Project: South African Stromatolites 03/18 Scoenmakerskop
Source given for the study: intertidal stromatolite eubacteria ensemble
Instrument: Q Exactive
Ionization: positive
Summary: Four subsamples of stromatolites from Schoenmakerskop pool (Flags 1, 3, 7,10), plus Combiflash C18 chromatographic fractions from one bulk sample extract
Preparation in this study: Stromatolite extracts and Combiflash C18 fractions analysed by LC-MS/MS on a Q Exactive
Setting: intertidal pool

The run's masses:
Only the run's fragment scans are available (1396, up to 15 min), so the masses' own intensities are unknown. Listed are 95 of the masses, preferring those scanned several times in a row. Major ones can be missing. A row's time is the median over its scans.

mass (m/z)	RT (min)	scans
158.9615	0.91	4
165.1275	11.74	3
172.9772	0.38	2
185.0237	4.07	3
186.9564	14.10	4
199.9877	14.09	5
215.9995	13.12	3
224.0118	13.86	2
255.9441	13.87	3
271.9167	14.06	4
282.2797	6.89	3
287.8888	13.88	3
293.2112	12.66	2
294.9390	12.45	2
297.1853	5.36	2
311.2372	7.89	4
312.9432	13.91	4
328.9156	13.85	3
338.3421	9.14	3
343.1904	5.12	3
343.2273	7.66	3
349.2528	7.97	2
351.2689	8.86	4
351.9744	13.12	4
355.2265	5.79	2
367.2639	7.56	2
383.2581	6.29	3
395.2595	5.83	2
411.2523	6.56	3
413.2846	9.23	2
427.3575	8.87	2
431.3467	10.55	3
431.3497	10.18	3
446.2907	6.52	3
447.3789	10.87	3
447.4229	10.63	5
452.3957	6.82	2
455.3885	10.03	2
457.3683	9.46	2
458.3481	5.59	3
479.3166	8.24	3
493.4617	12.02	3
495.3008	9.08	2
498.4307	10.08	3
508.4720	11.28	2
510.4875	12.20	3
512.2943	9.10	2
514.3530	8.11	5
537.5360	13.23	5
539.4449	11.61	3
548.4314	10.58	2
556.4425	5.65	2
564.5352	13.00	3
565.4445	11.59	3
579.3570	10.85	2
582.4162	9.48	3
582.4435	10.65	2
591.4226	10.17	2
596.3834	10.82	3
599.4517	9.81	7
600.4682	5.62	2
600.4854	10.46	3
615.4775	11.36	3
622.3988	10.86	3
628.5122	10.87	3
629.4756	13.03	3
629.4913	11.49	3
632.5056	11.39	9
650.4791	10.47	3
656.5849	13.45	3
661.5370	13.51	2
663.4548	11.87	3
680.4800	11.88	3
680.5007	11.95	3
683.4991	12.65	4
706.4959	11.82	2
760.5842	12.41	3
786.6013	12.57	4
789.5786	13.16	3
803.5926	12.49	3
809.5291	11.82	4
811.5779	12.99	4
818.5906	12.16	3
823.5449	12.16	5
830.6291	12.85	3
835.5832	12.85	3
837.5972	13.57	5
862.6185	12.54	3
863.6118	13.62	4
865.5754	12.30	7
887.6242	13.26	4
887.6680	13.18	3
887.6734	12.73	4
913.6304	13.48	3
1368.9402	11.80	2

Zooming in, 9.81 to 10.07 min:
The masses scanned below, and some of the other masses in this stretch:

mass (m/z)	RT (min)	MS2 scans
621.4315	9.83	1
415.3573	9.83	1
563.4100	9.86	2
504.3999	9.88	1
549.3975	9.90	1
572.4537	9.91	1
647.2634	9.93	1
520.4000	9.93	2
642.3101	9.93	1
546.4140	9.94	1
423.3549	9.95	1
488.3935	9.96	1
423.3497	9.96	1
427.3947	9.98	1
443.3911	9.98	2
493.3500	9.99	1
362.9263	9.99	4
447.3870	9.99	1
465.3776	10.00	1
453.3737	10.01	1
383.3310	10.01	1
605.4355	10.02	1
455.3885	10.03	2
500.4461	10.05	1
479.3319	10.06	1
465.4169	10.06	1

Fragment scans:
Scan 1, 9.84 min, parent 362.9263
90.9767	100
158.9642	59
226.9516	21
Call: Reads as salt cluster ion.

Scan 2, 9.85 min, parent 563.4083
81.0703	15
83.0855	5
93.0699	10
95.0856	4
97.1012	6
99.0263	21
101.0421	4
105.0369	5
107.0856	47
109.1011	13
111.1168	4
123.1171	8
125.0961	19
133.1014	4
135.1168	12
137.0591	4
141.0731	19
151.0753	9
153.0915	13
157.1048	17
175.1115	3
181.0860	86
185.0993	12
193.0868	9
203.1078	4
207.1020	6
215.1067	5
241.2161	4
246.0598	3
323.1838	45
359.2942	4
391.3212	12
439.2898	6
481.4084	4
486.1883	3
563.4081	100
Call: Low-mass fragments fit 135.1168 C10H15+, 125.0961 C8H13O+, 123.1171 C9H15+, 109.1011 C8H13+, 107.0856 C8H11+, 97.1012 C7H13+, 95.0856 C7H11+, 93.0699 C7H9+, 83.0855 C6H11+, 81.0703 C6H9+.

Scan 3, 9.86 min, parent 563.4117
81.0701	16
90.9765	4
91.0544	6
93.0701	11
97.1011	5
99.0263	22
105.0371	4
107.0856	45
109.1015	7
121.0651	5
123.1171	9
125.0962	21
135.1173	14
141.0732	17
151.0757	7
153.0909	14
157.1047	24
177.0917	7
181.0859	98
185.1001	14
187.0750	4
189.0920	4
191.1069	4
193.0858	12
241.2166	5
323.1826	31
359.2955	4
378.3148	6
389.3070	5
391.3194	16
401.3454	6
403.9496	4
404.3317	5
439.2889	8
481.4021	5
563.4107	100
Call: Low-mass fragments fit 135.1173 C10H15+, 125.0962 C8H13O+, 123.1171 C9H15+, 109.1015 C8H13+, 107.0856 C8H11+, 97.1011 C7H13+, 93.0701 C7H9+, 91.0544 C7H7+, 81.0701 C6H9+.

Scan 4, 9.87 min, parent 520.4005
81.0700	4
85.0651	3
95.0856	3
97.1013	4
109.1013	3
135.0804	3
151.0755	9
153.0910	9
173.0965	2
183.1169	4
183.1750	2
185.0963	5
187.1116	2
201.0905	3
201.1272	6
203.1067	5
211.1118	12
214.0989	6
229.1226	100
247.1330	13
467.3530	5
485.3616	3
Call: Ion formula C31H54NO5+; adduct and structure open.
Assigned peaks: 467.3530 C31H47O3+ loss of 2 H2O + NH3; 247.1330 C15H19O3+; 229.1226 C15H17O2+; 211.1118 C15H15O+; 203.1067 C13H15O2+; 201.1272 C14H17O+; 185.0963 C13H13O+; 153.0910 C9H13O2+; 151.0755 C9H11O2+

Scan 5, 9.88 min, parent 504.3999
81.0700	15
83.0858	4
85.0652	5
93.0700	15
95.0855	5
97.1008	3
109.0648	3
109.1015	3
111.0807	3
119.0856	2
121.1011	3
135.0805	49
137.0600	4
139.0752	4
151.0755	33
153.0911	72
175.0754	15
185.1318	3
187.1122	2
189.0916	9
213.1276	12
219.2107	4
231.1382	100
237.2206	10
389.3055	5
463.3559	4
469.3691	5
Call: Tentative formulas, best first: C26H54N3O6+ 0.08. Low-mass fragments fit 135.0805 C9H11O+, 93.0700 C7H9+, 81.0700 C6H9+.

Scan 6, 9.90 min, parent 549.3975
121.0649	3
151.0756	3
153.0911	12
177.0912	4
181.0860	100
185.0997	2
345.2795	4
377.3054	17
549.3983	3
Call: Tentative formulas, best first: C33H57O4S+ 0.35.

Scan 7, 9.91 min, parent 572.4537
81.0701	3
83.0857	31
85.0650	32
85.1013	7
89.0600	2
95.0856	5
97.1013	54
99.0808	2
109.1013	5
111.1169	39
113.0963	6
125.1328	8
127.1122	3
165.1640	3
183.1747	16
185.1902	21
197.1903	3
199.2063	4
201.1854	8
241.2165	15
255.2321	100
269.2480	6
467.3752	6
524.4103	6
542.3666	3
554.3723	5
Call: Ion formula probably C32H62NO7+.
Assigned peaks: 467.3752 C28H51O5+; 269.2480 C17H33O2+; 255.2321 C16H31O2+; 241.2165 C15H29O2+; 201.1854 C12H25O2+; 185.1902 C12H25O+; 183.1747 C12H23O+; 125.1328 C9H17+; 113.0963 C7H13O+; 111.1169 C8H15+; 109.1013 C8H13+; 97.1013 C7H13+; 95.0856 C7H11+; 85.1013 C6H13+; 85.0650 C5H9O+; 83.0857 C6H11+

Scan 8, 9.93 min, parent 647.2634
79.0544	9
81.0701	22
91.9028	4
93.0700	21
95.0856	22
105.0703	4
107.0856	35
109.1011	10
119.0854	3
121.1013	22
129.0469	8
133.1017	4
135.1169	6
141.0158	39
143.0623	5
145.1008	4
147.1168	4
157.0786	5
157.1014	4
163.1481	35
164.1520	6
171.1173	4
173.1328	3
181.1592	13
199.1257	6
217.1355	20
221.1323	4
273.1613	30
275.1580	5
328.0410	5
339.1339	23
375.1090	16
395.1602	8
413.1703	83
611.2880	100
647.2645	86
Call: Mass differences fit HCl to 611.2880. Low-mass fragments fit 163.1481 C12H19+, 135.1169 C10H15+, 109.1011 C8H13+, 107.0856 C8H11+, 95.0856 C7H11+, 93.0700 C7H9+, 81.0701 C6H9+, 79.0544 C6H7+.

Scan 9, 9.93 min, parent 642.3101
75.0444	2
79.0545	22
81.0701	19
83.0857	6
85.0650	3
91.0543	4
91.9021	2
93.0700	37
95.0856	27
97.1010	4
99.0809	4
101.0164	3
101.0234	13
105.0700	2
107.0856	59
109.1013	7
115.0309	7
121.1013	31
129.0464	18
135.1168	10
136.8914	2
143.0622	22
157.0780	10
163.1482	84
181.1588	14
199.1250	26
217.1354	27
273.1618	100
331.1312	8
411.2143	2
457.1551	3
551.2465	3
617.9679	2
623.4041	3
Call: Low-mass fragments fit 163.1482 C12H19+, 135.1168 C10H15+, 109.1013 C8H13+, 107.0856 C8H11+, 101.0234 C4H5O3+, 95.0856 C7H11+, 93.0700 C7H9+, 83.0857 C6H11+, 81.0701 C6H9+, 79.0545 C6H7+.

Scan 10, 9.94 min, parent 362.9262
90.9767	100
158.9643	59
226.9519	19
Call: Reads as salt cluster ion.

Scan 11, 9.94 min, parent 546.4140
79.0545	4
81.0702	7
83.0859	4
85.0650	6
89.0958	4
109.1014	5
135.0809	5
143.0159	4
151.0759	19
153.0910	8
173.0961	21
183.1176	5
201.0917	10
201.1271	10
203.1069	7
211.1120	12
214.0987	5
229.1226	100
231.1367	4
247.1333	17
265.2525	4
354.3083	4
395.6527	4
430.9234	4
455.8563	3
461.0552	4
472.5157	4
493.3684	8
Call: Tentative formulas, best first: C33H56NO5+ 0.39. Low-mass fragments fit 151.0759 C9H11O2+, 109.1014 C8H13+, 85.0650 C5H9O+, 81.0702 C6H9+.

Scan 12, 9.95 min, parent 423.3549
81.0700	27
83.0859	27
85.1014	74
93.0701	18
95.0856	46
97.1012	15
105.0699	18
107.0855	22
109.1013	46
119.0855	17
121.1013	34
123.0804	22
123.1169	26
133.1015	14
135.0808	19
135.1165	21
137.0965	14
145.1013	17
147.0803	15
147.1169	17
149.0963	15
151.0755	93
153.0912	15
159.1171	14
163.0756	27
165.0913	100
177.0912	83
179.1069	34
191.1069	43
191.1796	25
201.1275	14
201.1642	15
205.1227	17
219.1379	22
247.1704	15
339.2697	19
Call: Low-mass fragments fit 159.1171 C12H15+, 149.0963 C10H13O+, 147.1169 C11H15+, 145.1013 C11H13+, 137.0965 C9H13O+, 135.1165 C10H15+, 135.0808 C9H11O+, 133.1015 C10H13+, 123.1169 C9H15+, 123.0804 C8H11O+, 119.0855 C9H11+, 109.1013 C8H13+, 107.0855 C8H11+, 105.0699 C8H9+, 97.1012 C7H13+, 95.0856 C7H11+, 93.0701 C7H9+, 85.1014 C6H13+, 83.0859 C6H11+, 81.0700 C6H9+.

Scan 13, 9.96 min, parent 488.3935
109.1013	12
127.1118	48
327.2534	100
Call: Ion formula probably C27H54NO6+.
Assigned peaks: 327.2534 C19H35O4+; 127.1118 C8H15O+; 109.1013 C8H13+

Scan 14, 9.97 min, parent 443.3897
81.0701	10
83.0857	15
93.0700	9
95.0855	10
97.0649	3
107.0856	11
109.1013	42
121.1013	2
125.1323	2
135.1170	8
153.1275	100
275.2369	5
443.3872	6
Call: Ion formula probably C30H51O2+. This scan alone may not settle the call.
Assigned peaks: 443.3872 C30H51O2+ (precursor); 275.2369 C19H31O+; 153.1275 C10H17O+; 135.1170 C10H15+; 109.1013 C8H13+; 107.0856 C8H11+; 95.0855 C7H11+; 93.0700 C7H9+; 83.0857 C6H11+; 81.0701 C6H9+

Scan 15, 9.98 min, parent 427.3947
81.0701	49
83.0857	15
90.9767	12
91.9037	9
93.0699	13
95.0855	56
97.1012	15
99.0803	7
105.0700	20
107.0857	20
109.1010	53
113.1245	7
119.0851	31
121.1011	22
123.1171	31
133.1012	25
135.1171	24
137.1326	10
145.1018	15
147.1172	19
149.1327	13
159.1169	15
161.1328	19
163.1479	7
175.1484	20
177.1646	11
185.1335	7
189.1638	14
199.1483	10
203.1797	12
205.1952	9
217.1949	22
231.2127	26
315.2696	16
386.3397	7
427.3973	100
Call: Level 3: C30H50O | [M+H]+ | lanosterol or isomer | CC(C)=CCCC(C)C1CCC2(C)C3=C(CCC12C)C1(C)CCC(O)C(C)(C)C1CC3. (Lipids and lipid-like molecules / Prenol lipids).
Assigned peaks: 427.3973 C30H51O+ (precursor); 203.1797 C15H23+; 161.1328 C12H17+; 149.1327 C11H17+; 147.1172 C11H15+; 135.1171 C10H15+; 133.1012 C10H13+; 123.1171 C9H15+; 119.0851 C9H11+; 109.1010 C8H13+; 107.0857 C8H11+; 105.0700 C8H9+; 95.0855 C7H11+; 93.0699 C7H9+; 81.0701 C6H9+

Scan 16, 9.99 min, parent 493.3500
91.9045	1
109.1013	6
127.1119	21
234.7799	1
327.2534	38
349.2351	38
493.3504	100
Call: Ion formula probably C27H50NaO6+.
Assigned peaks: 493.3504 C27H50NaO6+ (precursor); 349.2351 C19H34NaO4+; 327.2534 C19H35O4+; 127.1119 C8H15O+; 109.1013 C8H13+

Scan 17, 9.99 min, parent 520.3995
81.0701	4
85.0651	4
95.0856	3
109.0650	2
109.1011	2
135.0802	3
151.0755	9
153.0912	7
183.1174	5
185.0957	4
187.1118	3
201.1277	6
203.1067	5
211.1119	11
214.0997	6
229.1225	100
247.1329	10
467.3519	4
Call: C31H54NO5+; most likely C31H50O5 as [M+NH4]+. No structure assigned.
Assigned peaks: 467.3519 C31H47O3+ loss of 2 H2O + NH3; 247.1329 C15H19O3+; 229.1225 C15H17O2+; 211.1119 C15H15O+; 203.1067 C13H15O2+; 201.1277 C14H17O+; 185.0957 C13H13O+; 183.1174 C14H15+; 153.0912 C9H13O2+; 151.0755 C9H11O2+; 85.0651 C5H9O+

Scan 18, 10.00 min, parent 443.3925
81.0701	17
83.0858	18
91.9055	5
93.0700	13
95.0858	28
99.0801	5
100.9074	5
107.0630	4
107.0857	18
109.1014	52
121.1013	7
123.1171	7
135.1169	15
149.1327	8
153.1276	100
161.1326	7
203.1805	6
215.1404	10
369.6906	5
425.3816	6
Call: Tentative formulas, best first: C27H55O2S+ 0.58. Top candidate: [M+H]+ of C27H54O2S. If C27H55O2S+: peaks explained: 425.3816 C27H53OS+, 203.1805 C15H23+, 161.1326 C12H17+, 153.1276 C10H17O+, 149.1327 C11H17+, 135.1169 C10H15+, 123.1171 C9H15+, 109.1014 C8H13+, 107.0857 C8H11+, 99.0801 C6H11O+, 95.0858 C7H11+, 93.0700 C7H9+, 83.0858 C6H11+, 81.0701 C6H9+.

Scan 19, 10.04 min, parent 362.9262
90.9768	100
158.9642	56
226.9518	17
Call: Reads as salt cluster ion.

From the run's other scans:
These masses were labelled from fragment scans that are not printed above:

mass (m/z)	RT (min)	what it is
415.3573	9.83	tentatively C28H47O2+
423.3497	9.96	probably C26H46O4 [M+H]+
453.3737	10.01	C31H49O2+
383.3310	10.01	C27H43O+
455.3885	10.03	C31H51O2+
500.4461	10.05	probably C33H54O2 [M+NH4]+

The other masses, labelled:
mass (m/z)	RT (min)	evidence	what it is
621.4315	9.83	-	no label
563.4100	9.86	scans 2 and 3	no label
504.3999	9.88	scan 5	no label
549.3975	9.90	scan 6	no label
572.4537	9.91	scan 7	tentatively C32H62NO7+
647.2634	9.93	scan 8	no label
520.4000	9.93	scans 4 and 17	probably C31H50O5 [M+NH4]+
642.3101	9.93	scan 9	no label
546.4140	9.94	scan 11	no label
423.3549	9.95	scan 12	no label
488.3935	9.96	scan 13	tentatively C27H54NO6+
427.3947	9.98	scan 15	tentatively lanosterol or an isomer, C30H50O [M+H]+
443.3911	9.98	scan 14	tentatively C30H51O2+
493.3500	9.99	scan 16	tentatively C27H50NaO6+
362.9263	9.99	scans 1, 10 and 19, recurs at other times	probably a salt cluster ion (perhaps background, or a peak's tail)
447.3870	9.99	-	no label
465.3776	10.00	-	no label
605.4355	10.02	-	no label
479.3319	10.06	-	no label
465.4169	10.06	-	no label